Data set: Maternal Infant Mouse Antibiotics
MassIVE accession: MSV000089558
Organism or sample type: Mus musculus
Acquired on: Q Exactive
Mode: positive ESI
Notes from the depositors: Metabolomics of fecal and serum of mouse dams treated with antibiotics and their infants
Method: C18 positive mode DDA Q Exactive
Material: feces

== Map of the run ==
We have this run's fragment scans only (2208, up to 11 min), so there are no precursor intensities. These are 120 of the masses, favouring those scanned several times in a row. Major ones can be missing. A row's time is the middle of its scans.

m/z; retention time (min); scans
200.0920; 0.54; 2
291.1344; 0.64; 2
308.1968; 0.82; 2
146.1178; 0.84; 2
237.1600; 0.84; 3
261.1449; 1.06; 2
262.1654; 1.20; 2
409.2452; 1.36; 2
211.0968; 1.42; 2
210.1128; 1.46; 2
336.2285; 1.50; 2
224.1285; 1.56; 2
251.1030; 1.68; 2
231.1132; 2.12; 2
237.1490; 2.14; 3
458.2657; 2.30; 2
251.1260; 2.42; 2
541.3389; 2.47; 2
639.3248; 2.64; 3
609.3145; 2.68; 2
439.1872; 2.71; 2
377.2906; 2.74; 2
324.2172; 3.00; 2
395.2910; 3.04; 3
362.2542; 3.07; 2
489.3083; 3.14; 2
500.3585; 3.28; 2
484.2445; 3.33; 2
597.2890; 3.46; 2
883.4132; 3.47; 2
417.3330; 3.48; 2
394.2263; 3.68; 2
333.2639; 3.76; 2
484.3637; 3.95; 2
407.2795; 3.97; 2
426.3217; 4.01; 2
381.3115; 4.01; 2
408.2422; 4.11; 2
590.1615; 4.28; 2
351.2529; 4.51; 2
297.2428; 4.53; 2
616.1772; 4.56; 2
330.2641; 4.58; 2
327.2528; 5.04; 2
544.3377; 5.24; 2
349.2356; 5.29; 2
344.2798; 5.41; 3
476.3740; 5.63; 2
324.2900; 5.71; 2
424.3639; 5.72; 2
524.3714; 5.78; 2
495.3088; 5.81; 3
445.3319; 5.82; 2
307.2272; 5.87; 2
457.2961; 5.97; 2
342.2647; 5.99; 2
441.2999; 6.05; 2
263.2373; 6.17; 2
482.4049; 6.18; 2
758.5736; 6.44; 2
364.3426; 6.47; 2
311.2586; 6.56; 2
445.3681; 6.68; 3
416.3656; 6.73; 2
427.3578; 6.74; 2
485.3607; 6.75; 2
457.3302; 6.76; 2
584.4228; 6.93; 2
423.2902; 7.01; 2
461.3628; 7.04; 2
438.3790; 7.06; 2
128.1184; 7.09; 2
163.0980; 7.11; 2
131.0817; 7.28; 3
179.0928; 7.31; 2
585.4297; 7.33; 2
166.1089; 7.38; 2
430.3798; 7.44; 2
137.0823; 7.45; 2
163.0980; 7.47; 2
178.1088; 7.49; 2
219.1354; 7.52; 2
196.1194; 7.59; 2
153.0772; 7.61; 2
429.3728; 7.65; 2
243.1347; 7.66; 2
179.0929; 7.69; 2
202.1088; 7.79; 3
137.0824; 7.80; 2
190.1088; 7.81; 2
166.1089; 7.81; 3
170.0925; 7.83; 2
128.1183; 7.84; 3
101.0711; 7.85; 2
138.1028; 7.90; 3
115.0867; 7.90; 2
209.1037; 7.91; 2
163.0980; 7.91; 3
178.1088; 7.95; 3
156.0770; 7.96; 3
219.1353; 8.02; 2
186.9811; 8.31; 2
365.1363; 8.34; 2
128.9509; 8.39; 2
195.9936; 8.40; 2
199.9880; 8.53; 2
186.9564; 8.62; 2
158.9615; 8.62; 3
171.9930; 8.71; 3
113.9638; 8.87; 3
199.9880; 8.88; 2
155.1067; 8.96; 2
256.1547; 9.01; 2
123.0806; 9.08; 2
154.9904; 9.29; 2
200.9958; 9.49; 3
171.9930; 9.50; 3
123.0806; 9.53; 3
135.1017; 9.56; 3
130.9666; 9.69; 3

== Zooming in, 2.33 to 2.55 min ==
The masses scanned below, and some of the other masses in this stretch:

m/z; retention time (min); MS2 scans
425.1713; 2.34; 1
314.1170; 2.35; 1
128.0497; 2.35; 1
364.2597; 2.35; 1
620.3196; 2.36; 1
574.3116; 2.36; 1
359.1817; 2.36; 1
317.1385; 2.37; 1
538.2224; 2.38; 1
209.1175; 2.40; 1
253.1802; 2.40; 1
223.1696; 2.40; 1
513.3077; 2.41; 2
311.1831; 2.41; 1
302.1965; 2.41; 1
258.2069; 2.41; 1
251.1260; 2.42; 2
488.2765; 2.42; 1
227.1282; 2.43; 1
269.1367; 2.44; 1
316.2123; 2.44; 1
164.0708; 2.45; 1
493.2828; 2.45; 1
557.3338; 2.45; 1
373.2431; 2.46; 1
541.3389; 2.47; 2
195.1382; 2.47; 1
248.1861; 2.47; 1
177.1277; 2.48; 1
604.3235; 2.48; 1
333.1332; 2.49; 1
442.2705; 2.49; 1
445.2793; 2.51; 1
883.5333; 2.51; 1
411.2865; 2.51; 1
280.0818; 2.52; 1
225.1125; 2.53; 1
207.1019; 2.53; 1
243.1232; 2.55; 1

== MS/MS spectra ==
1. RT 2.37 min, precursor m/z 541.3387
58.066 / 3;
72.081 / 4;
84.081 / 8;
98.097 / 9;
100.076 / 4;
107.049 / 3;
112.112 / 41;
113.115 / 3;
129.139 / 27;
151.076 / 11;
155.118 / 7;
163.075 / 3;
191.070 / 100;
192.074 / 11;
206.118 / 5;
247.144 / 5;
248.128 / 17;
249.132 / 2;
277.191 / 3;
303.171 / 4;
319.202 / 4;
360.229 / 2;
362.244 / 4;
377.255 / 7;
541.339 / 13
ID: C30H45N4O5+; most likely C30H44N4O5 as [M+H]+. No structure assigned. Confidence 0.90.
Peak formulas, by exact mass:
- m/z 541.339 precursor
- m/z 377.255 C20H33N4O3+
- m/z 362.244 C20H32N3O3+
- m/z 319.202 C18H27N2O3+
- m/z 248.128 C14H18NO3+
- m/z 247.144 C14H19N2O2+
- m/z 206.118 C12H16NO2+
- m/z 191.070 C11H11O3+
- m/z 155.118 C8H15N2O+
- m/z 151.076 C9H11O2+
- m/z 129.139 C7H17N2+
- m/z 112.112 C7H14N+
- m/z 98.097 C6H12N+
- m/z 84.081 C5H10N+
- m/z 72.081 C4H10N+

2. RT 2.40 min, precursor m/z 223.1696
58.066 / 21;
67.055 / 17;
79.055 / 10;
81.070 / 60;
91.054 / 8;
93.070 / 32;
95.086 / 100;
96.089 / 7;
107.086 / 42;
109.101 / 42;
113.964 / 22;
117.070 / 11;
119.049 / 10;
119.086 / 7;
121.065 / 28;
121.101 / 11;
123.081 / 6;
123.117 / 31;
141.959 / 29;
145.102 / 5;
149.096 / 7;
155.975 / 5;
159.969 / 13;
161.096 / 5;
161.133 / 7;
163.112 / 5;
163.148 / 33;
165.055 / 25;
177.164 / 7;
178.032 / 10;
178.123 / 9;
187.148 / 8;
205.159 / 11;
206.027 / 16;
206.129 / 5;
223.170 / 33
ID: Composition C14H23O2+; not identified further. Confidence 0.99.
Peak formulas, by exact mass:
- m/z 223.170 precursor
- m/z 205.159 C14H21O+ (loss of H2O)
- m/z 187.148 C14H19+ (loss of 2 H2O)
- m/z 177.164 C13H21+ (loss of CH2O2)
- m/z 163.148 C12H19+ (loss of C2H4O2)
- m/z 163.112 C11H15O+ (loss of C3H8O)
- m/z 161.133 C12H17+ (loss of C2H6O2)
- m/z 161.096 C11H13O+
- m/z 149.096 C10H13O+ (loss of C4H10O)
- m/z 145.102 C11H13+
- m/z 123.117 C9H15+
- m/z 123.081 C8H11O+
- m/z 121.065 C8H9O+
- m/z 119.086 C9H11+
- m/z 119.049 C8H7O+
- m/z 117.070 C9H9+
- m/z 109.101 C8H13+
- m/z 107.086 C8H11+
- m/z 95.086 C7H11+
- m/z 93.070 C7H9+
- m/z 91.054 C7H7+
- m/z 81.070 C6H9+
- m/z 79.055 C6H7+
- m/z 67.055 C5H7+
Possible structures for C14H22O2 [M+H]+ (probability):
- 5% 14-methyl-1-oxacyclotetradeca-3,5-dien-2-one, CC1CCCCCCCC=CC=CC(=O)O1
- 4% 13-ethyl-1-oxacyclotrideca-6,9-dien-2-one, CCC1CCC=CCC=CCCCC(=O)O1
- 91% none of these

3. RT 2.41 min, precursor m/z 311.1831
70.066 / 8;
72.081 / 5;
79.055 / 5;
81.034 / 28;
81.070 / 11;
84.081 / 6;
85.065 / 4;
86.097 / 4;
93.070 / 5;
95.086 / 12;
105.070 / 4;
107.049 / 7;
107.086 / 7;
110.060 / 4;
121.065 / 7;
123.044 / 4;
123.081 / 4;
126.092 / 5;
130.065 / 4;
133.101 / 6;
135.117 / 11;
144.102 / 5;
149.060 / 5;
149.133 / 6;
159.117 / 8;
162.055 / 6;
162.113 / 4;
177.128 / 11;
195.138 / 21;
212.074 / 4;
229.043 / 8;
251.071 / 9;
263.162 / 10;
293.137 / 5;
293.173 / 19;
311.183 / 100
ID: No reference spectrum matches. No confident formula. Losses from the precursor: H2O to 293.173. Fragments with one fitting formula: 162.113 C7H16NO3+, 159.117 C12H15+, 149.133 C11H17+, 144.102 C7H14NO2+, 135.117 C10H15+, 133.101 C10H13+, 130.065 C9H8N+, 126.092 C7H12NO+, 110.060 C6H8NO+, 107.086 C8H11+, 107.049 C7H7O+, 105.070 C8H9+, 95.086 C7H11+, 93.070 C7H9+, 86.097 C5H12N+, 85.065 C5H9O+, 84.081 C5H10N+, 81.070 C6H9+, 81.034 C5H5O+, 79.055 C6H7+, 72.081 C4H10N+, 70.066 C4H8N+. Often a marker: 130.065 (indole methylene), 86.097 (leucine or isoleucine immonium), 84.081 (lysine or pipecolate immonium); isomers are possible.

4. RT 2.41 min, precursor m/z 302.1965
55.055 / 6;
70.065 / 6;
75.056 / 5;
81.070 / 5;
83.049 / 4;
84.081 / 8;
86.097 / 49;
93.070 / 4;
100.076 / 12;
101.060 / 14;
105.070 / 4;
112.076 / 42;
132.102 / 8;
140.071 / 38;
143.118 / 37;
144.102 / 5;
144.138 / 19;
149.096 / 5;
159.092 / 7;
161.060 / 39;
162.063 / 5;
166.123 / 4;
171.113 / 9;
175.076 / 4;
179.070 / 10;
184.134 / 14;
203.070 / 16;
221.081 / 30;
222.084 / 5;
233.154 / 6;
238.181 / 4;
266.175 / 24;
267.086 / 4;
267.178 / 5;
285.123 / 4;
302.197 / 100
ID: Best ion formula, uncertain: C15H28NO5+. Confidence 0.58.
Peak formulas, by exact mass:
- m/z 302.197 precursor
- m/z 266.175 C15H24NO3+ (loss of 2 H2O)
- m/z 238.181 C14H24NO2+ (loss of CH2O2 + H2O)
- m/z 184.134 C10H18NO2+
- m/z 166.123 C10H16NO+
- m/z 161.060 C10H9O2+
- m/z 149.096 C10H13O+
- m/z 144.138 C8H18NO+
- m/z 144.102 C7H14NO2+
- m/z 140.071 C7H10NO2+
- m/z 132.102 C6H14NO2+
- m/z 112.076 C6H10NO+
- m/z 105.070 C8H9+
- m/z 101.060 C5H9O2+
- m/z 100.076 C5H10NO+
- m/z 93.070 C7H9+
- m/z 86.097 C5H12N+
- m/z 84.081 C5H10N+
- m/z 83.049 C5H7O+
- m/z 81.070 C6H9+
- m/z 70.065 C4H8N+
- m/z 55.055 C4H7+

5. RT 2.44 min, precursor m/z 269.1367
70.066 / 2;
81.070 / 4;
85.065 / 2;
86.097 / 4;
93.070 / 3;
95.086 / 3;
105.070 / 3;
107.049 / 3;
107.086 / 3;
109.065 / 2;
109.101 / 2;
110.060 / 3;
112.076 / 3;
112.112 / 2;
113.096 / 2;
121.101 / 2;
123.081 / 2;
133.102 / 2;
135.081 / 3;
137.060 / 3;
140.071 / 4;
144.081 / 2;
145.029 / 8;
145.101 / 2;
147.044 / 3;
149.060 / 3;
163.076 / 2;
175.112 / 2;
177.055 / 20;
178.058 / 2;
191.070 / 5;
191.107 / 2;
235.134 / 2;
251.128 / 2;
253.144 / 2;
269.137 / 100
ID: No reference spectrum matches. No confident formula. Fragments with one fitting formula: 145.101 C11H13+, 144.081 C10H10N+, 135.081 C9H11O+, 133.102 C10H13+, 123.081 C8H11O+, 113.096 C7H13O+, 112.112 C7H14N+, 112.076 C6H10NO+, 110.060 C6H8NO+, 109.101 C8H13+, 109.065 C7H9O+, 107.086 C8H11+, 107.049 C7H7O+, 105.070 C8H9+, 95.086 C7H11+, 93.070 C7H9+, 86.097 C5H12N+, 85.065 C5H9O+, 81.070 C6H9+, 70.066 C4H8N+. Often a marker: 86.097 (leucine or isoleucine immonium); isomers are possible.

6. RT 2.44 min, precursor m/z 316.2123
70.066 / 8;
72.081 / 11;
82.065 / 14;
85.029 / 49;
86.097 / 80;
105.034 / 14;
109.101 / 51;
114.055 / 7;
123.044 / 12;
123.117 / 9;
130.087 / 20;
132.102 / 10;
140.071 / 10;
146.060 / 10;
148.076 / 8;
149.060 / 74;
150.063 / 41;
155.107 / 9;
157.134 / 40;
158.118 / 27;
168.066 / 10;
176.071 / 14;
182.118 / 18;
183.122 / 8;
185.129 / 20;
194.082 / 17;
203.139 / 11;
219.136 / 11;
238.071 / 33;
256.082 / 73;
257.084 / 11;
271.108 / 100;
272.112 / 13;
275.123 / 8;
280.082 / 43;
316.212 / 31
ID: Composition C16H30NO5+; not identified further. This scan alone may not settle the call.

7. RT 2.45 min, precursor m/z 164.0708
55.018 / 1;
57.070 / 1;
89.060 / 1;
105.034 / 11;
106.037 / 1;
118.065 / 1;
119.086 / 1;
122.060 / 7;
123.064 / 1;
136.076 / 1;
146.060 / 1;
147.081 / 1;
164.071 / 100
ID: C9H10NO2+; most likely C9H9NO2 as [M+H]+. No structure assigned. Confidence 0.81.
Peak formulas, by exact mass:
- m/z 164.071 precursor
- m/z 146.060 C9H8NO+ (loss of H2O)
- m/z 136.076 C8H10NO+ (loss of CO)
- m/z 122.060 C7H8NO+ (loss of C2H2O)
- m/z 118.065 C8H8N+ (loss of CH2O2)
- m/z 105.034 C7H5O+ (loss of C2H5NO)
- m/z 55.018 C3H3O+

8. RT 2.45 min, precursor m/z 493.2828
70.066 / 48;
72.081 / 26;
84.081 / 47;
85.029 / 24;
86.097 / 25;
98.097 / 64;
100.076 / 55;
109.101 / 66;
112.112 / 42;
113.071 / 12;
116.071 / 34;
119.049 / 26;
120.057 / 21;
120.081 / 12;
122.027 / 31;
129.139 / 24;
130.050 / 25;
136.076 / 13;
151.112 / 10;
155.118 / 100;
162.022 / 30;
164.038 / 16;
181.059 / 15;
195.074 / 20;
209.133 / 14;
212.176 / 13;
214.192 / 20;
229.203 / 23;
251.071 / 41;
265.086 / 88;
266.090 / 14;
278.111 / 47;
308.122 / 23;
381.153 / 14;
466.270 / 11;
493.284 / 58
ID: Best ion formula, uncertain: C28H37N4O4+. Possibly formed in the source. Confidence 0.85.
Peak formulas, by exact mass:
- m/z 493.284 precursor
- m/z 466.270 C27H36N3O4+ (loss of HCN)
- m/z 265.086 C17H13O3+
- m/z 251.071 C16H11O3+
- m/z 229.203 C11H25N4O+
- m/z 214.192 C11H24N3O+
- m/z 212.176 C11H22N3O+
- m/z 209.133 C16H17+
- m/z 155.118 C8H15N2O+
- m/z 151.112 C10H15O+
- m/z 136.076 C8H10NO+
- m/z 130.050 C5H8NO3+
- m/z 129.139 C7H17N2+
- m/z 120.081 C8H10N+
- m/z 120.057 C8H8O+•
- m/z 119.049 C8H7O+
- m/z 116.071 C5H10NO2+
- m/z 113.071 C5H9N2O+
- m/z 112.112 C7H14N+
- m/z 109.101 C8H13+
- m/z 100.076 C5H10NO+
- m/z 98.097 C6H12N+
- m/z 86.097 C5H12N+
- m/z 85.029 C4H5O2+
- m/z 84.081 C5H10N+
- m/z 72.081 C4H10N+
- m/z 70.066 C4H8N+

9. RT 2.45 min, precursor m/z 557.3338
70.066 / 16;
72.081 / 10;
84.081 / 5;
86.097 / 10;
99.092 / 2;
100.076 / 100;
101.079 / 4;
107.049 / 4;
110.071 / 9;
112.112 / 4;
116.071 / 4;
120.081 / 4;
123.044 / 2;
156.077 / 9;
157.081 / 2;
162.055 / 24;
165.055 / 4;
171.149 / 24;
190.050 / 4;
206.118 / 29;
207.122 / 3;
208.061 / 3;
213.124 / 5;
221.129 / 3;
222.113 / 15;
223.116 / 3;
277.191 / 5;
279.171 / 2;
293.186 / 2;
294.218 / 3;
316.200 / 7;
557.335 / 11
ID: C30H45N4O6+; most likely C30H44N4O6 as [M+H]+. No structure assigned. Confidence 0.77. Class: Phenols.
Peak formulas, by exact mass:
- m/z 557.335 precursor
- m/z 277.191 C16H25N2O2+
- m/z 222.113 C12H16NO3+
- m/z 213.124 C10H17N2O3+
- m/z 206.118 C12H16NO2+
- m/z 171.149 C9H19N2O+
- m/z 162.055 C9H8NO2+
- m/z 156.077 C6H10N3O2+
- m/z 120.081 C8H10N+
- m/z 116.071 C5H10NO2+
- m/z 112.112 C7H14N+
- m/z 110.071 C5H8N3+
- m/z 100.076 C5H10NO+
- m/z 86.097 C5H12N+
- m/z 84.081 C5H10N+
- m/z 72.081 C4H10N+
- m/z 70.066 C4H8N+

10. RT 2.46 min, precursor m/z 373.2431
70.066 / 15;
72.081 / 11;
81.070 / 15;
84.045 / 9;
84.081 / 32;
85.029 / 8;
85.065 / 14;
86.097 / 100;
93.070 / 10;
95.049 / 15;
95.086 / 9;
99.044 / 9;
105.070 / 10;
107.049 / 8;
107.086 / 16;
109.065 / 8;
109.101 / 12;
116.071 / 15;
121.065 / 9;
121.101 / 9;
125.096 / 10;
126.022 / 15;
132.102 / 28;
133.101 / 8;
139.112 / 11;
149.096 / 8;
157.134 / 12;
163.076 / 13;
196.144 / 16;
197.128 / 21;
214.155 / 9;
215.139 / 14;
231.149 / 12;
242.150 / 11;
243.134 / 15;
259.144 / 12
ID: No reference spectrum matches. No confident formula. Fragments with one fitting formula: 157.134 C8H17N2O+, 149.096 C10H13O+, 139.112 C9H15O+, 133.101 C10H13+, 132.102 C6H14NO2+, 125.096 C8H13O+, 121.065 C8H9O+, 116.071 C5H10NO2+, 109.101 C8H13+, 109.065 C7H9O+, 107.086 C8H11+, 107.049 C7H7O+, 105.070 C8H9+, 99.044 C5H7O2+, 95.086 C7H11+, 95.049 C6H7O+, 93.070 C7H9+, 86.097 C5H12N+, 85.065 C5H9O+, 85.029 C4H5O2+, 84.081 C5H10N+, 84.045 C4H6NO+, 81.070 C6H9+, 72.081 C4H10N+, 70.066 C4H8N+. Often a marker: 86.097 (leucine or isoleucine immonium), 84.081 (lysine or pipecolate immonium); isomers are possible.

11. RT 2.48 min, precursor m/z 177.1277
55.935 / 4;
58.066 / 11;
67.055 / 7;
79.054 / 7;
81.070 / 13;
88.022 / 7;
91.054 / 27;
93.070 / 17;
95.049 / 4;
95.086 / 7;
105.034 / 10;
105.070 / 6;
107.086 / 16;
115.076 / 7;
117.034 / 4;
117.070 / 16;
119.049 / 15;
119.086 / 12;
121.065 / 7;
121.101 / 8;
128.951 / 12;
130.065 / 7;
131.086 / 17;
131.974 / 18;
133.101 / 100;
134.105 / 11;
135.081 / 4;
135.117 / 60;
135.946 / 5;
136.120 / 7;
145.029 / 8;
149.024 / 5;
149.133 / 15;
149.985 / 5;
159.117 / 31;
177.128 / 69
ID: Composition C12H17O+; not identified further. Confidence 1.00.
Peak formulas, by exact mass:
- m/z 177.128 precursor
- m/z 159.117 C12H15+ (loss of H2O)
- m/z 149.133 C11H17+ (loss of CO)
- m/z 135.117 C10H15+ (loss of C2H2O)
- m/z 135.081 C9H11O+ (loss of C3H6)
- m/z 133.101 C10H13+ (loss of C2H4O)
- m/z 131.086 C10H11+ (loss of C2H6O)
- m/z 121.065 C8H9O+ (loss of C4H8)
- m/z 119.086 C9H11+ (loss of C3H6O)
- m/z 119.049 C8H7O+ (loss of C4H10)
- m/z 117.070 C9H9+ (loss of C3H8O)
- m/z 107.086 C8H11+ (loss of C4H6O)
- m/z 105.070 C8H9+ (loss of C4H8O)
- m/z 105.034 C7H5O+ (loss of C5H12)
- m/z 95.086 C7H11+ (loss of C5H6O)
- m/z 95.049 C6H7O+ (loss of C6H10)
- m/z 93.070 C7H9+ (loss of C5H8O)
- m/z 91.054 C7H7+ (loss of C5H10O)
- m/z 81.070 C6H9+ (loss of C6H8O)
- m/z 79.054 C6H7+ (loss of C6H10O)
- m/z 67.055 C5H7+

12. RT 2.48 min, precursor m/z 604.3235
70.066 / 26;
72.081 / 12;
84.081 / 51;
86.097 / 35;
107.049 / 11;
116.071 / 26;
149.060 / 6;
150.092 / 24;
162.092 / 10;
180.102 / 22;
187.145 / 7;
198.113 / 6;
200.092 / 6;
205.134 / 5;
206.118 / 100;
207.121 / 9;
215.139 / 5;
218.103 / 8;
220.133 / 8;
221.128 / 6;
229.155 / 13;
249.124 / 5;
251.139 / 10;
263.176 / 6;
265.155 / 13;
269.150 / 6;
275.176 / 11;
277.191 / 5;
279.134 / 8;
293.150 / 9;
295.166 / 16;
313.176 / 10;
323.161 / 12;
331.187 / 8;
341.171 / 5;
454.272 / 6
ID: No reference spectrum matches. Tentative formulas, best first: C31H46N3O9+ 0.43. Fragments with one fitting formula: 150.092 C9H12NO+, 116.071 C5H10NO2+, 107.049 C7H7O+, 86.097 C5H12N+, 84.081 C5H10N+, 72.081 C4H10N+, 70.066 C4H8N+. Often a marker: 86.097 (leucine or isoleucine immonium), 84.081 (lysine or pipecolate immonium), 70.066 (proline immonium); isomers are possible.

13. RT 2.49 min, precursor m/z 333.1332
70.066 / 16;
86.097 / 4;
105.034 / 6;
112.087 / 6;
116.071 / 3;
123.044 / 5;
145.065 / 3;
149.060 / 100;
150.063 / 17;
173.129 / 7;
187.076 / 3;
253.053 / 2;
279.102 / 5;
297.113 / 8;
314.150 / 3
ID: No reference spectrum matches. No confident formula. Fragments with one fitting formula: 173.129 C8H17N2O2+, 123.044 C7H7O2+, 112.087 C5H10N3+, 70.066 C4H8N+. Often a marker: 70.066 (proline immonium); isomers are possible.

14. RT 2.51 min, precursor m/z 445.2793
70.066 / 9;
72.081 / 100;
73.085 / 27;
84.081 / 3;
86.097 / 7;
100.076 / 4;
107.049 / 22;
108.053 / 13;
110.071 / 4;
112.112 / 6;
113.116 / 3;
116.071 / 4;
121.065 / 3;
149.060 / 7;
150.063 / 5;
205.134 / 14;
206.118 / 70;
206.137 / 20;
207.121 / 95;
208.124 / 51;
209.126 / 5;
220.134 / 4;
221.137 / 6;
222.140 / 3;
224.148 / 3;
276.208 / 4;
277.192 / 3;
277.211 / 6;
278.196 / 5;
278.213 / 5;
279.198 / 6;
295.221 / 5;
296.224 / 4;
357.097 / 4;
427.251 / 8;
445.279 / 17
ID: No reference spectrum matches. No confident formula. Fragments with one fitting formula: 112.112 C7H14N+, 107.049 C7H7O+, 86.097 C5H12N+, 72.081 C4H10N+, 70.066 C4H8N+.

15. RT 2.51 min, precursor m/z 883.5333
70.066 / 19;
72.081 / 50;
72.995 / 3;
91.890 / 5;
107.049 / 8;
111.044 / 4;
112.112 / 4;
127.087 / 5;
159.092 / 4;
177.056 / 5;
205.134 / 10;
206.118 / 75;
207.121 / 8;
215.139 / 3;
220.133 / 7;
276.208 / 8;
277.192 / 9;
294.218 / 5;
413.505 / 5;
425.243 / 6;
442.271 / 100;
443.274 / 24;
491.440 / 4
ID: Composition C50H71N6O8+; not identified further. Confidence 0.91.
Peak formulas, by exact mass:
- m/z 442.271 C25H36N3O4+
- m/z 425.243 C25H33N2O4+
- m/z 294.218 C16H28N3O2+
- m/z 277.192 C16H25N2O2+
- m/z 276.208 C16H26N3O+
- m/z 220.133 C13H18NO2+
- m/z 206.118 C12H16NO2+
- m/z 205.134 C12H17N2O+
- m/z 177.056 C10H9O3+
- m/z 127.087 C6H11N2O+
- m/z 107.049 C7H7O+
- m/z 72.081 C4H10N+
- m/z 70.066 C4H8N+

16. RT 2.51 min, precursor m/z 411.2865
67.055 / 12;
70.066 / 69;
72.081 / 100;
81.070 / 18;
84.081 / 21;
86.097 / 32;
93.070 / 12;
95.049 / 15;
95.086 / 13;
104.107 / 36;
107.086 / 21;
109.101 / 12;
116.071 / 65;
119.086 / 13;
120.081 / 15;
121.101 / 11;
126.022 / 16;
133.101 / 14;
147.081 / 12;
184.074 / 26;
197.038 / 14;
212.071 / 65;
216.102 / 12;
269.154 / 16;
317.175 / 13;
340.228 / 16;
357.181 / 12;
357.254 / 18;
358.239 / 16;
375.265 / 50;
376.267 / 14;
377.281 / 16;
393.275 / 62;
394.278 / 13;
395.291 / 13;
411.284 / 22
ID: C22H39N2O5+; most likely C22H38N2O5 as [M+H]+. No structure assigned. Confidence 0.79.
Peak formulas, by exact mass:
- m/z 411.284 precursor
- m/z 393.275 C22H37N2O4+ (loss of H2O)
- m/z 375.265 C22H35N2O3+ (loss of 2 H2O)
- m/z 358.239 C22H32NO3+ (loss of 2 H2O + NH3)
- m/z 357.254 C22H33N2O2+ (loss of 3 H2O)
- m/z 340.228 C22H30NO2+
- m/z 216.102 C13H14NO2+
- m/z 212.071 C13H10NO2+
- m/z 147.081 C10H11O+
- m/z 133.101 C10H13+
- m/z 120.081 C8H10N+
- m/z 119.086 C9H11+
- m/z 116.071 C5H10NO2+
- m/z 109.101 C8H13+
- m/z 107.086 C8H11+
- m/z 104.107 C5H14NO+
- m/z 95.086 C7H11+
- m/z 95.049 C6H7O+
- m/z 93.070 C7H9+
- m/z 86.097 C5H12N+
- m/z 84.081 C5H10N+
- m/z 81.070 C6H9+
- m/z 72.081 C4H10N+
- m/z 70.066 C4H8N+
- m/z 67.055 C5H7+

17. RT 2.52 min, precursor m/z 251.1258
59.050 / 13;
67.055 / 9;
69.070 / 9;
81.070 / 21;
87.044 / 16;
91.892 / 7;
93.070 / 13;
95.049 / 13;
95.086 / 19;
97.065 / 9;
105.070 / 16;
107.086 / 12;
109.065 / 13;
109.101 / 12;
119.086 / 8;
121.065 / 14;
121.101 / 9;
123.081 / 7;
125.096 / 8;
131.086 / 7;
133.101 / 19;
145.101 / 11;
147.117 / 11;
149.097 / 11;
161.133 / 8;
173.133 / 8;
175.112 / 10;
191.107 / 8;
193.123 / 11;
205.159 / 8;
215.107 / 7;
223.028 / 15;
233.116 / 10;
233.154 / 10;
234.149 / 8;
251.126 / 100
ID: Best ion formula, uncertain: C12H20NaO4+. Confidence 0.66.
Peak formulas, by exact mass:
- m/z 251.126 precursor
- m/z 193.123 C12H17O2+
- m/z 191.107 C12H15O2+
- m/z 175.112 C12H15O+
- m/z 149.097 C10H13O+
- m/z 147.117 C11H15+
- m/z 145.101 C11H13+
- m/z 133.101 C10H13+
- m/z 131.086 C10H11+
- m/z 125.096 C8H13O+
- m/z 123.081 C8H11O+
- m/z 121.065 C8H9O+
- m/z 119.086 C9H11+
- m/z 109.101 C8H13+
- m/z 109.065 C7H9O+
- m/z 107.086 C8H11+
- m/z 105.070 C8H9+
- m/z 97.065 C6H9O+
- m/z 95.086 C7H11+
- m/z 95.049 C6H7O+
- m/z 93.070 C7H9+
- m/z 87.044 C4H7O2+
- m/z 81.070 C6H9+
- m/z 69.070 C5H9+
- m/z 67.055 C5H7+
- m/z 59.050 C3H7O+

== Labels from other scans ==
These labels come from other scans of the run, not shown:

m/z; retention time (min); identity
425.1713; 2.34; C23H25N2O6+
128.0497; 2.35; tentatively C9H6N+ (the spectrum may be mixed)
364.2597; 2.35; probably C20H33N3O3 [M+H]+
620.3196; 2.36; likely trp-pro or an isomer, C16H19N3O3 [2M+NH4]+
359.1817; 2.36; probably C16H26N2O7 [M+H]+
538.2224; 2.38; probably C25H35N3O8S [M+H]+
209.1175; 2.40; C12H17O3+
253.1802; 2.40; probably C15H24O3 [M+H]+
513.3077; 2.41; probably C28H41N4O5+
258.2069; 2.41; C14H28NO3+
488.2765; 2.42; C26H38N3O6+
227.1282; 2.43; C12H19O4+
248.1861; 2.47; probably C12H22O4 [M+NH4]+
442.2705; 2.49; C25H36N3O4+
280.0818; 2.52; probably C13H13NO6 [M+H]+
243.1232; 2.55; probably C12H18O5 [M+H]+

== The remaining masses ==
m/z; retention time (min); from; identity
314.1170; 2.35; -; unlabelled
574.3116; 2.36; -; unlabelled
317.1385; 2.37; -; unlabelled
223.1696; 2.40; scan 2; C14H23O2+
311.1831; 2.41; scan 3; unlabelled
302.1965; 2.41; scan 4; tentatively C15H28NO5+
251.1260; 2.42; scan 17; tentatively C12H20NaO4+
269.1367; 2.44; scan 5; unlabelled
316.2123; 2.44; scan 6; probably C16H30NO5+
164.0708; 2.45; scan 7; probably C9H9NO2 [M+H]+
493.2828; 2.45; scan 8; tentatively C28H37N4O4+
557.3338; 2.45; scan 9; probably C30H44N4O6 [M+H]+
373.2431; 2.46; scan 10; unlabelled
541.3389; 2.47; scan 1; probably C30H44N4O5 [M+H]+
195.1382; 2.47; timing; probably [M+H-2H2O]+ of the molecule that gives 248.1861 (C12H22O4)
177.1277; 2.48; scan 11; C12H17O+
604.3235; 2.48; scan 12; unlabelled
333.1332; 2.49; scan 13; unlabelled
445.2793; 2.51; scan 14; unlabelled
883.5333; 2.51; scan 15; C50H71N6O8+
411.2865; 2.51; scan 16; probably C22H38N2O5 [M+H]+
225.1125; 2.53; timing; probably [M+H-H2O]+ of the molecule that gives 243.1232 (C12H18O5)
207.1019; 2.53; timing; probably [M+H-2H2O]+ of the molecule that gives 243.1232 (C12H18O5)

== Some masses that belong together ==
- At 2.47 min, 2 masses probably come from one molecule, C12H22O4: 248.1861 [M+NH4]+ and 195.1382 [M+H-2H2O]+.
- At 2.55 min, 3 masses probably come from one molecule, C12H18O5: 243.1232 [M+H]+, 225.1125 [M+H-H2O]+ and 207.1019 [M+H-2H2O]+.